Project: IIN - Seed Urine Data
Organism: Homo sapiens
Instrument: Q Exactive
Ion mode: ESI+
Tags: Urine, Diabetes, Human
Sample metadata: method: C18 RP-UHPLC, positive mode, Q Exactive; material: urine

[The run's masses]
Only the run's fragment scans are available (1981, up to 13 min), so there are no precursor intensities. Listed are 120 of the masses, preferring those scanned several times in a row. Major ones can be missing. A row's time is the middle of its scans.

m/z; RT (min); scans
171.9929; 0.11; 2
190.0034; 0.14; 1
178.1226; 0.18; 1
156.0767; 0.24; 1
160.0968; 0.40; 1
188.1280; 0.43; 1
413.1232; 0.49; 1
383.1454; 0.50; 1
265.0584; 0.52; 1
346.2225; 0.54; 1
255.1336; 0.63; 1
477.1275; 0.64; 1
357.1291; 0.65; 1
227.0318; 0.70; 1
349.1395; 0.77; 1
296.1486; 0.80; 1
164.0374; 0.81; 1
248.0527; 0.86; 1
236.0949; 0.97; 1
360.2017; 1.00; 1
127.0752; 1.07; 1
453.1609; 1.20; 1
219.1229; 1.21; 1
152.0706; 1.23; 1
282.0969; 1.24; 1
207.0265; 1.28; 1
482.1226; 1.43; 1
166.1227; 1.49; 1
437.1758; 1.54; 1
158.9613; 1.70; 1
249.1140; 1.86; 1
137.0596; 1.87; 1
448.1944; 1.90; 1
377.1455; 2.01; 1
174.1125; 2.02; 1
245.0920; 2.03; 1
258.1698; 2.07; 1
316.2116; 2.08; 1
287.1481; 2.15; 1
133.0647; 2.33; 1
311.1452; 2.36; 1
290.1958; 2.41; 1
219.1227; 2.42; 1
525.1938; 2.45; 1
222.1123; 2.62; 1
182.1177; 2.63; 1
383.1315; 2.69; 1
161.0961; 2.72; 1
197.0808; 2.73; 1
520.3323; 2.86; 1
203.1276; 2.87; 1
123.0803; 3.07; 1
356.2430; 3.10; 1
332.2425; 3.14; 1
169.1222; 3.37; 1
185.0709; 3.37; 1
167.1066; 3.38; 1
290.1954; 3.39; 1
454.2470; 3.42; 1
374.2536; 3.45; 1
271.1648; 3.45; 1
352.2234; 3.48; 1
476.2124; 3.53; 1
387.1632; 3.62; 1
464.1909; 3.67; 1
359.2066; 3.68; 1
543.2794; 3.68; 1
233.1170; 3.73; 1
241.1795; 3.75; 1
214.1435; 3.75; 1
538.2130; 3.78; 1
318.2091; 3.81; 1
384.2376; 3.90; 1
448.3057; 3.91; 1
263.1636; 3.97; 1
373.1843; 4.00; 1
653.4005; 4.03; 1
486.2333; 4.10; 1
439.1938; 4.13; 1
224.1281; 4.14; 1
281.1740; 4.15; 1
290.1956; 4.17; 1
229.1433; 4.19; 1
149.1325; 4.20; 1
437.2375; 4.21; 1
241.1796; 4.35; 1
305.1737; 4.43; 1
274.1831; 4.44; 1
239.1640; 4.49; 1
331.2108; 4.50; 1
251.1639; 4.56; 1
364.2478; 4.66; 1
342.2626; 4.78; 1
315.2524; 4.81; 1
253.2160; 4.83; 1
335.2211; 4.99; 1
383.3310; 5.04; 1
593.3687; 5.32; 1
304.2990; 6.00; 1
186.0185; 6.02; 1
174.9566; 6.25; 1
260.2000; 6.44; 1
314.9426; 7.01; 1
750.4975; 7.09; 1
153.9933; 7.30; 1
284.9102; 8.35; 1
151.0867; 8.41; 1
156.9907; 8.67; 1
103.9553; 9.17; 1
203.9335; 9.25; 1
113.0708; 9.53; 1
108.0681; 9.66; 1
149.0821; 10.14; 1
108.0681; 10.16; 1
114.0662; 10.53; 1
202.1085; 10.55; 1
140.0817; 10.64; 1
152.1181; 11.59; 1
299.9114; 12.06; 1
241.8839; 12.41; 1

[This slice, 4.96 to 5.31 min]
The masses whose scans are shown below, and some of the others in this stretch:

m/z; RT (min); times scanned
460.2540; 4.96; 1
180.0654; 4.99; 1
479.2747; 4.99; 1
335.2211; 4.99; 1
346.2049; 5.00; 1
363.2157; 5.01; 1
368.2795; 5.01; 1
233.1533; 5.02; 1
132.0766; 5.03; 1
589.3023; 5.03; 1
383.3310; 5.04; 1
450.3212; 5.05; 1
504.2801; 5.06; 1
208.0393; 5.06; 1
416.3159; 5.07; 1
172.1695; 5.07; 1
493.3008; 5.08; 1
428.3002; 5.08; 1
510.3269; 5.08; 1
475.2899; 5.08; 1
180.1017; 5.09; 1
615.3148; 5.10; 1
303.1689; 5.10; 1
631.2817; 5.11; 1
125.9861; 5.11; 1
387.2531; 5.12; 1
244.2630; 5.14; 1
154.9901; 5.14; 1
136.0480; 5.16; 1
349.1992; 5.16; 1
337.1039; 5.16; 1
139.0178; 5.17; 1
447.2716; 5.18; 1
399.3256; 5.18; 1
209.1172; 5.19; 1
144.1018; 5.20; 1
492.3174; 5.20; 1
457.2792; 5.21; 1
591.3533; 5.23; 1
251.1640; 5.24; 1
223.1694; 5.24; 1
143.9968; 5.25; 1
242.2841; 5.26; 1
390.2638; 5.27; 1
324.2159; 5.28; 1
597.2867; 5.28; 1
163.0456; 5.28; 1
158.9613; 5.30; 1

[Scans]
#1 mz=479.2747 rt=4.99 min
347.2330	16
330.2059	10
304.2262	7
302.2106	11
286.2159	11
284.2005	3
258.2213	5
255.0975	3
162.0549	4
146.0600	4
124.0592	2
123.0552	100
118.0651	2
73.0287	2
Ion formula probably C25H39N2O7+.
Assigned peaks:
123.0552 C6H7N2O+
146.0600 C9H8NO+
162.0549 C9H8NO2+
258.2213 C18H28N+
286.2159 C19H28NO+ (C6H11NO6 lost)
302.2106 C19H28NO2+ (C6H11NO5 lost)
304.2262 C19H30NO2+ (C6H9NO5 lost)
330.2059 C20H28NO3+ (C5H11NO4 lost)
347.2330 C20H31N2O3+ (C5H8O4 lost)

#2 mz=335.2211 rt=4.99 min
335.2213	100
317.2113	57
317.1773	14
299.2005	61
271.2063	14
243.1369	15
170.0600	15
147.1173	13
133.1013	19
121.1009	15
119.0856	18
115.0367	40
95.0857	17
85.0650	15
Composition C20H31O4+; not identified further.
Assigned peaks:
85.0650 C5H9O+
95.0857 C7H11+
119.0856 C9H11+
121.1009 C9H13+
133.1013 C10H13+
147.1173 C11H15+ (C9H16O4 lost)
271.2063 C19H27O+ (CH2O2 + H2O lost)
299.2005 C20H27O2+ (2 H2O lost)
317.2113 C20H29O3+ (H2O lost)
335.2213 precursor

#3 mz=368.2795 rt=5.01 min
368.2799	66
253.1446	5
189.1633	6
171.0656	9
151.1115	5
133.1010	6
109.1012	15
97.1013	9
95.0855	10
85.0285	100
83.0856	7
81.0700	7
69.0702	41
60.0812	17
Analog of CAR 18:2; mass difference -56.0626, -C4H8. Ion C21H38NO4+, neutral C21H37NO4. The formula is firmer than the structure.
Assigned peaks:
60.0812 C3H10N+
69.0702 C5H9+
81.0700 C6H9+
83.0856 C6H11+
85.0285 C4H5O2+
95.0855 C7H11+
97.1013 C7H13+
109.1012 C8H13+
189.1633 C14H21+ (C7H17NO4 lost)
368.2799 precursor

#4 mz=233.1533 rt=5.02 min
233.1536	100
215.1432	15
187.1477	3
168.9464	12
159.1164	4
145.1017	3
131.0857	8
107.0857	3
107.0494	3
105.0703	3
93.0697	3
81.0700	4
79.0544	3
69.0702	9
Composition C15H21O2+; not identified further.
Assigned peaks:
69.0702 C5H9+ (C10H12O2 lost)
79.0544 C6H7+ (C9H14O2 lost)
81.0700 C6H9+ (C9H12O2 lost)
93.0697 C7H9+ (C8H12O2 lost)
105.0703 C8H9+ (C7H12O2 lost)
107.0494 C7H7O+ (C8H14O lost)
107.0857 C8H11+ (C7H10O2 lost)
131.0857 C10H11+ (C5H10O2 lost)
145.1017 C11H13+ (C4H8O2 lost)
159.1164 C12H15+ (C3H6O2 lost)
187.1477 C14H19+ (CH2O2 lost)
215.1432 C15H19O+ (H2O lost)
233.1536 precursor
Candidates for C15H20O2 [M+H]+, with the chance of each:
Isovelleral, CC1(C)CC2C=C(C=O)C3(C=O)CC3(C)C2C1 0.17
C=C1C(=O)OC2CC3(C)CCCC(=C)C3CC12 0.05
something else 0.78

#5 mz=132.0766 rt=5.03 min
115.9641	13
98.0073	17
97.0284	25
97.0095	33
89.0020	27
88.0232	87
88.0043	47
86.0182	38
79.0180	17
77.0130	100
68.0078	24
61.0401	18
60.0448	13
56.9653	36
C4H10N3O2+; most likely C4H9N3O2 as [M+H]+. No structure assigned. Some main peaks are unassigned, so the spectrum may be mixed.

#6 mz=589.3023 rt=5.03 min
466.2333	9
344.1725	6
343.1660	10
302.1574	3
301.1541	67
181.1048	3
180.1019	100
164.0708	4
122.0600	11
C33H41N4O6+; most likely C33H40N4O6 as [M+H]+. No structure assigned.
Assigned peaks:
122.0600 C7H8NO+
164.0708 C9H10NO2+
180.1019 C10H14NO2+
301.1541 C17H21N2O3+
343.1660 C19H23N2O4+
466.2333 C26H32N3O5+ (C7H9NO lost)
Candidates for C33H40N4O6 [M+H]+, with the chance of each:
C=CC1=C(C)C(Cc2[nH]c(Cc3[nH]c(CC4NC(=O)C(C)=C4C=C)c(C)c3CCC(=O)O)c(CCC(=O)O)c2C)NC1=O 0.23
CCC1=C(C)C(=O)NC1=Cc1[nH]c(Cc2[nH]c(C=C3NC(=O)C(C)=C3CC)c(C)c2CCC(=O)O)c(CCC(=O)O)c1C 0.03
C=CC1=C(C)C(Cc2[nH]c(Cc3[nH]c(CC4NC(=O)C(C=C)=C4C)c(C)c3CCC(=O)O)c(CCC(=O)O)c2C)NC1=O (in silico) 0.03
something else 0.71

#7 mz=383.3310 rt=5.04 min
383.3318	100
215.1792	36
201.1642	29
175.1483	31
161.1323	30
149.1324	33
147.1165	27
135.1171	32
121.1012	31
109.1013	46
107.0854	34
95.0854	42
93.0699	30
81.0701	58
Composition C27H43O+; not identified further. Likely class: Steroids and steroid derivatives.
Assigned peaks:
81.0701 C6H9+
93.0699 C7H9+
95.0854 C7H11+
107.0854 C8H11+
109.1013 C8H13+
121.1012 C9H13+
135.1171 C10H15+
147.1165 C11H15+
149.1324 C11H17+
161.1323 C12H17+
175.1483 C13H19+
201.1642 C15H21+ (C12H22O lost)
215.1792 C16H23+ (C11H20O lost)
383.3318 precursor

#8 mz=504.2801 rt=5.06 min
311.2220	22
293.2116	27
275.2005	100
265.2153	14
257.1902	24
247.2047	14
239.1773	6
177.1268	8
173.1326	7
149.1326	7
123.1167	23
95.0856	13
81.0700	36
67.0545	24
C24H42NO10+; most likely C24H38O10 as [M+NH4]+. No structure assigned.
Assigned peaks:
67.0545 C5H7+
81.0700 C6H9+
95.0856 C7H11+
123.1167 C9H15+
149.1326 C11H17+
173.1326 C13H17+
177.1268 C12H17O+
247.2047 C17H27O+
257.1902 C18H25O+
265.2153 C17H29O2+
275.2005 C18H27O2+
293.2116 C18H29O3+
311.2220 C18H31O4+ (C6H11NO6 lost)

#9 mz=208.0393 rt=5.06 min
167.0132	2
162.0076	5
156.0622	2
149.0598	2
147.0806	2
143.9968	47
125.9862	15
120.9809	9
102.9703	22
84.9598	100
Probably not a sample metabolite as such: calcium adduct ion, CaC7H10N3O2+.

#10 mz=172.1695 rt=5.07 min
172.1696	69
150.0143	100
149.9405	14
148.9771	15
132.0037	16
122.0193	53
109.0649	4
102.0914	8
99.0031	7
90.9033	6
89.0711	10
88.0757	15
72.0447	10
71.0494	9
Composition C10H22NO+; not identified further. Some main peaks are unassigned, so the spectrum may be mixed.

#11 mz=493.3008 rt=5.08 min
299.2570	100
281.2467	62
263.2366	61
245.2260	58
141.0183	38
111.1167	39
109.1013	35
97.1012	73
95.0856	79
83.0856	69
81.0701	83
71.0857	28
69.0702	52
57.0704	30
C24H45O10+; most likely C24H44O10 as [M+H]+. No structure assigned.
Assigned peaks:
57.0704 C4H9+
69.0702 C5H9+
71.0857 C5H11+
81.0701 C6H9+
83.0856 C6H11+
95.0856 C7H11+
97.1012 C7H13+
109.1013 C8H13+
111.1167 C8H15+
141.0183 C6H5O4+
245.2260 C18H29+
263.2366 C18H31O+
281.2467 C18H33O2+
299.2570 C18H35O3+ (C6H10O7 lost)

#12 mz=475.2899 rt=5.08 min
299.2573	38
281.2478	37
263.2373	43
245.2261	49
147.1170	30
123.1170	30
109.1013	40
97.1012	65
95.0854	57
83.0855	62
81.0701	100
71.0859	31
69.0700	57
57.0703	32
Comes out with scan 11, and together they fit one molecule, C24H44O10, as [M+H]+ there and [M+H-H2O]+ here. The ion is then C24H43O9+.
Assigned peaks:
57.0703 C4H9+
69.0700 C5H9+
71.0859 C5H11+
81.0701 C6H9+
83.0855 C6H11+
95.0854 C7H11+
97.1012 C7H13+
109.1013 C8H13+
123.1170 C9H15+
147.1170 C11H15+
245.2261 C18H29+
263.2373 C18H31O+
281.2478 C18H33O2+ (C6H10O7 lost)
299.2573 C18H35O3+ (C6H8O6 lost)

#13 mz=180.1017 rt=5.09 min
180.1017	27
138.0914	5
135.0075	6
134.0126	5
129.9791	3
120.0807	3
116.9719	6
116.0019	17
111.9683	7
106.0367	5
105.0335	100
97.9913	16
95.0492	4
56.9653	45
Ion formula probably C10H14NO2+. Another ion of the same compound would help confirm this.
Assigned peaks:
105.0335 C7H5O+ (C3H9NO lost)
180.1017 precursor

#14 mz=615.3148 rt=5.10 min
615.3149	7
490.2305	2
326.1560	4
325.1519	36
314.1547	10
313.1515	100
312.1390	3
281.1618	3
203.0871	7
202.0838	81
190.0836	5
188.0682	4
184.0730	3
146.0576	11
Likely Urobilinogen, CCC1=C(C)C(Cc2[nH]c(Cc3[nH]c(CC4NC(=O)C(C)=C4CC)c(C)c3CCC(=O)O)c(CCC(=O)O)c2C)NC1=O (C33H44N4O6, [M+Na]+). Likely class: Tetrapyrroles and derivatives.
Assigned peaks:
146.0576 C7H9NNaO+
190.0836 C9H13NNaO2+
202.0838 C10H13NNaO2+
615.3149 precursor
Candidates for C33H44N4O6 [M+Na]+, with the chance of each:
Urobilinogen, CCC1=C(C)C(Cc2[nH]c(Cc3[nH]c(CC4NC(=O)C(C)=C4CC)c(C)c3CCC(=O)O)c(CCC(=O)O)c2C)NC1=O 0.74
CCC1=C(C)C(Cc2[nH]c(Cc3[nH]c(CC4NC(=O)C(CC)=C4C)c(C)c3CCC(=O)O)c(CCC(=O)O)c2C)NC1=O 0.08
something else 0.18

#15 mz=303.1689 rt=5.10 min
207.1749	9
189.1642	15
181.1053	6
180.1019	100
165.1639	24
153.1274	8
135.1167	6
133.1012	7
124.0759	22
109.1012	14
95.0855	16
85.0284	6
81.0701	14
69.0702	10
Fragments with one fitting formula: 165.1639 C12H21+, 153.1274 C10H17O+, 135.1167 C10H15+, 133.1012 C10H13+, 124.0759 C7H10NO+, 109.1012 C8H13+, 95.0855 C7H11+, 85.0284 C4H5O2+, 81.0701 C6H9+, 69.0702 C5H9+. No confident formula. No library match.

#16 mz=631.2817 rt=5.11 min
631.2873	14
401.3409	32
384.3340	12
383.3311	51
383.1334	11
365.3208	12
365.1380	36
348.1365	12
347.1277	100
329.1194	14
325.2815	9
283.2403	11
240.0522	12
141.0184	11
Fragments with one fitting formula: 141.0184 C6H5O4+. No confident formula. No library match.

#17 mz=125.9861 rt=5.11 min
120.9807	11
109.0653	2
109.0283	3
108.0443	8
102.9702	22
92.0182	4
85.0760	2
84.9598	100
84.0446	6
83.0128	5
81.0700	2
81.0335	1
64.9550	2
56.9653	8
Probably not a sample metabolite as such: calcium adduct ion, CaC3H4NO2+.

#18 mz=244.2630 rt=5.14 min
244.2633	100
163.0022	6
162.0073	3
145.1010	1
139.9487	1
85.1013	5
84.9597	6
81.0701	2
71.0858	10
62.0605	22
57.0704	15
C15H34NO+; most likely C15H33NO as [M+H]+. No structure assigned.
Assigned peaks:
57.0704 C4H9+ (C11H25NO lost)
62.0605 C2H8NO+ (C13H26 lost)
71.0858 C5H11+ (C10H23NO lost)
81.0701 C6H9+
85.1013 C6H13+ (C9H21NO lost)
244.2633 precursor
Candidates for C15H33NO [M+H]+, with the chance of each:
2-(tridecan-2-ylamino)ethanol, CCCCCCCCCCCC(C)NCCO 0.15
something else 0.85

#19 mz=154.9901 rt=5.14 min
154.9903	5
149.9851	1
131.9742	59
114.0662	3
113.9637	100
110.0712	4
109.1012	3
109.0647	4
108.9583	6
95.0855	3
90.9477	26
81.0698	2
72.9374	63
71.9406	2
Likely inorganic or metal-containing ion.

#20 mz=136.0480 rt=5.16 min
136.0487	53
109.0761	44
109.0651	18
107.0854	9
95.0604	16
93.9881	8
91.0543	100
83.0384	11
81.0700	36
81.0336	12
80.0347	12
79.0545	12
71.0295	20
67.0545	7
Fragments with one fitting formula: 81.0700 C6H9+, 67.0545 C5H7+. No confident formula. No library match.

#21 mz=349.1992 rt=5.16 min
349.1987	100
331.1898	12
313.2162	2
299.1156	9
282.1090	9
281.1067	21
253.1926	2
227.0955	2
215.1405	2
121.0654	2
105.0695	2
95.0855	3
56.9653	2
Losses from the precursor: H2O to 331.1898. Fragments with one fitting formula: 121.0654 C8H9O+, 105.0695 C8H9+, 95.0855 C7H11+. No confident formula. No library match.

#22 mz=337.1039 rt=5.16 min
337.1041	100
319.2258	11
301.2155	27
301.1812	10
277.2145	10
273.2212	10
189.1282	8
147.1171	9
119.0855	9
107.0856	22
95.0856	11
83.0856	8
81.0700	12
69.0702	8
Ion formula probably C18H18NaO5+. This scan alone may not settle the call.

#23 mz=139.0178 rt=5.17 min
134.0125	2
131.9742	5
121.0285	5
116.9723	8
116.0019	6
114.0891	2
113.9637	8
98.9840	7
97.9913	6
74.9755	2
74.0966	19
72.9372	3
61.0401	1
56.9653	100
Likely inorganic or metal-containing ion.

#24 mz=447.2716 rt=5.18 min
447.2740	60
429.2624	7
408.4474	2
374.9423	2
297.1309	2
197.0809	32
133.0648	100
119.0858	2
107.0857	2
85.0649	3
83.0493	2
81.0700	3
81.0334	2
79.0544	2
Ranked ion formulas (unconfirmed): C24H40NaO6+ 0.24. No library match.

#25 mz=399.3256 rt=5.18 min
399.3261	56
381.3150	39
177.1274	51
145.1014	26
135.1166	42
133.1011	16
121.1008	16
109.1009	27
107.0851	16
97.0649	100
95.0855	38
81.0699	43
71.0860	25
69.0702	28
Composition C27H43O2+; not identified further.
Assigned peaks:
69.0702 C5H9+
71.0860 C5H11+
81.0699 C6H9+
95.0855 C7H11+
97.0649 C6H9O+
107.0851 C8H11+
109.1009 C8H13+
121.1008 C9H13+
133.1011 C10H13+
135.1166 C10H15+
145.1014 C11H13+
177.1274 C12H17O+
381.3150 C27H41O+ (H2O lost)
399.3261 precursor

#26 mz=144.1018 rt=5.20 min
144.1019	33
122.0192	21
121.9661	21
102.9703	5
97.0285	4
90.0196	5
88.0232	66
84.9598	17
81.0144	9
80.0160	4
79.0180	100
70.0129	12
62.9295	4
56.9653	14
Composition C7H14NO2+; not identified further. Some main peaks are unassigned, so the spectrum may be mixed.

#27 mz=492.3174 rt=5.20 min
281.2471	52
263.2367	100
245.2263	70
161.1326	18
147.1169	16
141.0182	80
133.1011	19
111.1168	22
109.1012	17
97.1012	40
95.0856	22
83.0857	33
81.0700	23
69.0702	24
C24H46NO9+; most likely C24H42O9 as [M+NH4]+. No structure assigned. Likely class: Fatty Acyls.
Assigned peaks:
69.0702 C5H9+
81.0700 C6H9+
83.0857 C6H11+
95.0856 C7H11+
97.1012 C7H13+
109.1012 C8H13+
111.1168 C8H15+
133.1011 C10H13+
141.0182 C6H5O4+
147.1169 C11H15+
161.1326 C12H17+
245.2263 C18H29+
263.2367 C18H31O+
281.2471 C18H33O2+
Candidates for C24H42O9 [M+NH4]+, with the chance of each:
CCCCCCC(CC=CCCCCCCCC(=O)O)OC1OC(C(=O)O)C(O)C(O)C1O (in silico) 0.08
CCCCCCCCC=CC(CCCCCCC(=O)O)OC1OC(C(=O)O)C(O)C(O)C1O (in silico) 0.03
something else 0.89

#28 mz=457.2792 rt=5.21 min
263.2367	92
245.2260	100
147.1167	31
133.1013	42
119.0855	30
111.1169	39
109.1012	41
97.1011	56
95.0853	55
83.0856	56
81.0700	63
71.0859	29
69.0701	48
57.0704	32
Comes out with scan 27, and the two masses fit one molecule, C24H42O9, as [M+NH4]+ there and [M+H-H2O]+ here. The ion is then C24H41O8+.
Assigned peaks:
57.0704 C4H9+
69.0701 C5H9+
71.0859 C5H11+
81.0700 C6H9+
83.0856 C6H11+
95.0853 C7H11+
97.1011 C7H13+
109.1012 C8H13+
111.1169 C8H15+
119.0855 C9H11+
133.1013 C10H13+
147.1167 C11H15+
245.2260 C18H29+
263.2367 C18H31O+ (C6H10O7 lost)

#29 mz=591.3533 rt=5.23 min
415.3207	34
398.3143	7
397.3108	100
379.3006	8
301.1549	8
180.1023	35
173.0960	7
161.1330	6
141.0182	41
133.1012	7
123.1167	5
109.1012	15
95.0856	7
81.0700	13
C33H51O9+; most likely C33H50O9 as [M+H]+. No structure assigned. Likely class: Steroids and steroid derivatives.
Assigned peaks:
81.0700 C6H9+
95.0856 C7H11+
109.1012 C8H13+
123.1167 C9H15+
133.1012 C10H13+
141.0182 C6H5O4+
161.1330 C12H17+
173.0960 C12H13O+
379.3006 C27H39O+
397.3108 C27H41O2+ (C6H10O7 lost)
415.3207 C27H43O3+ (C6H8O6 lost)

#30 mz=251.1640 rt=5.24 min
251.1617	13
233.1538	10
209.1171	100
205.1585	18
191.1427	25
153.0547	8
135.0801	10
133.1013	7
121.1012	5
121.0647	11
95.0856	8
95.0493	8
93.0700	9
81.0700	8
Composition C15H23O3+; not identified further.
Assigned peaks:
81.0700 C6H9+ (C9H14O3 lost)
93.0700 C7H9+ (C8H14O3 lost)
95.0493 C6H7O+ (C9H16O2 lost)
95.0856 C7H11+ (C8H12O3 lost)
121.0647 C8H9O+ (C7H14O2 lost)
121.1012 C9H13+ (C6H10O3 lost)
133.1013 C10H13+ (C5H10O3 lost)
135.0801 C9H11O+ (C6H12O2 lost)
153.0547 C8H9O3+ (C7H14 lost)
191.1427 C13H19O+ (C2H4O2 lost)
205.1585 C14H21O+ (CH2O2 lost)
209.1171 C12H17O3+ (C3H6 lost)
233.1538 C15H21O2+ (H2O lost)
251.1617 precursor

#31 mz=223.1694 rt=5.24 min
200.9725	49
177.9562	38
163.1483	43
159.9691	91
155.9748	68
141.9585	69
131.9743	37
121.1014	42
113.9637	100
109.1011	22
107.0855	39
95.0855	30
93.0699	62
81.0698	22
Ion formula probably C14H23O2+. Some main peaks are unassigned, so the spectrum may be mixed.

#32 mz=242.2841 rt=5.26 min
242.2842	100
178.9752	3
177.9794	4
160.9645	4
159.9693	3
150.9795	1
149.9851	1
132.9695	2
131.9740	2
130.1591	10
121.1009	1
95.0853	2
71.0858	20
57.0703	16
Composition C16H36N+; not identified further. Likely class: Organonitrogen compounds.
Assigned peaks:
57.0703 C4H9+ (C12H27N lost)
71.0858 C5H11+ (C11H25N lost)
130.1591 C8H20N+ (C8H16 lost)
242.2842 precursor

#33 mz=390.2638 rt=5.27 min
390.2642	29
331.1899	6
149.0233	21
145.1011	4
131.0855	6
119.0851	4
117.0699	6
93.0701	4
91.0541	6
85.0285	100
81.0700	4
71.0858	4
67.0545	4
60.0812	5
Composition C23H36NO4+; not identified further. Likely class: Fatty Acyls.
Assigned peaks:
60.0812 C3H10N+
67.0545 C5H7+
85.0285 C4H5O2+
91.0541 C7H7+
93.0701 C7H9+
117.0699 C9H9+
119.0851 C9H11+
131.0855 C10H11+
149.0233 C8H5O3+
331.1899 C20H27O4+ (C3H9N lost)
390.2642 precursor

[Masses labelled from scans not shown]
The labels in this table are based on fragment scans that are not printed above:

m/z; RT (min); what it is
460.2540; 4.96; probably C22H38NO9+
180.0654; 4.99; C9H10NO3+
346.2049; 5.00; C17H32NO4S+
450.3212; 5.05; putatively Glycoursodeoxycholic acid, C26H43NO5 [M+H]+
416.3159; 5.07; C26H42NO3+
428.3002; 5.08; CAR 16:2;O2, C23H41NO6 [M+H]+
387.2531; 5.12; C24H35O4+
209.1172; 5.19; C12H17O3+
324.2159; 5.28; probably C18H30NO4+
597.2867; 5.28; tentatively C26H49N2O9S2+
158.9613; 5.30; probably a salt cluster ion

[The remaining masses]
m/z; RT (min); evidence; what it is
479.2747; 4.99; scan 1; tentatively C25H39N2O7+
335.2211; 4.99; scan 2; C20H31O4+
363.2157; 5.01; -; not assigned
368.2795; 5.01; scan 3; C21H38NO4+
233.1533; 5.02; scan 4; C15H21O2+
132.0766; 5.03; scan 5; probably C4H9N3O2 [M+H]+ (the spectrum may be mixed)
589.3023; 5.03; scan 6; probably C33H40N4O6 [M+H]+
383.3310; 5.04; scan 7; C27H43O+
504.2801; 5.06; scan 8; probably C24H38O10 [M+NH4]+
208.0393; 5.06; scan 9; probably a calcium adduct ion
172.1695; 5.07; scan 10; probably C10H22NO+ (the spectrum may be mixed)
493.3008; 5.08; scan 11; probably C24H44O10 [M+H]+
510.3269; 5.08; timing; probably [M+NH4]+ of the molecule that gives 493.3008 (C24H44O10)
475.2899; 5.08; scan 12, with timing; probably [M+H-H2O]+ of the molecule that gives 493.3008 (C24H44O10)
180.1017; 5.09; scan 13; tentatively C10H14NO2+
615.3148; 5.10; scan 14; likely Urobilinogen, C33H44N4O6 [M+Na]+
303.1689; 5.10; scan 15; not assigned
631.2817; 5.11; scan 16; not assigned
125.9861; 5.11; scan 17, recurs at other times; probably a calcium adduct ion (perhaps background, or a peak's tail)
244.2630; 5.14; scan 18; probably C15H33NO [M+H]+
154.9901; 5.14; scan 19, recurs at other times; probably an inorganic or metal-containing ion (perhaps background, or a peak's tail)
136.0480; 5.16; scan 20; not assigned
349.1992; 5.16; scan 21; not assigned
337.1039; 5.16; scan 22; tentatively C18H18NaO5+
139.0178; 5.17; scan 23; probably an inorganic or metal-containing ion
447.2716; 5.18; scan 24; not assigned
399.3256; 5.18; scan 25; C27H43O2+
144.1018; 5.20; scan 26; probably C7H14NO2+ (the spectrum may be mixed)
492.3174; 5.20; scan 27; probably C24H42O9 [M+NH4]+
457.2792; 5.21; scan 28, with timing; probably [M+H-H2O]+ of the molecule that gives 492.3174 (C24H42O9)
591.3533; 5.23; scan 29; probably C33H50O9 [M+H]+
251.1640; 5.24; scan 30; C15H23O3+
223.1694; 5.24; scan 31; tentatively C14H23O2+ (the spectrum may be mixed)
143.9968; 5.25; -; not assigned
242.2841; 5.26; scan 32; C16H36N+
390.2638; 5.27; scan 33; C23H36NO4+
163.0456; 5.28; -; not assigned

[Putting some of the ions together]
- At 5.08 min, 3 masses probably come from one molecule, C24H44O10: 493.3008 [M+H]+, 510.3269 [M+NH4]+ and 475.2899 [M+H-H2O]+.
- At 5.20 min, 2 masses probably come from one molecule, C24H42O9: 492.3174 [M+NH4]+ and 457.2792 [M+H-H2O]+.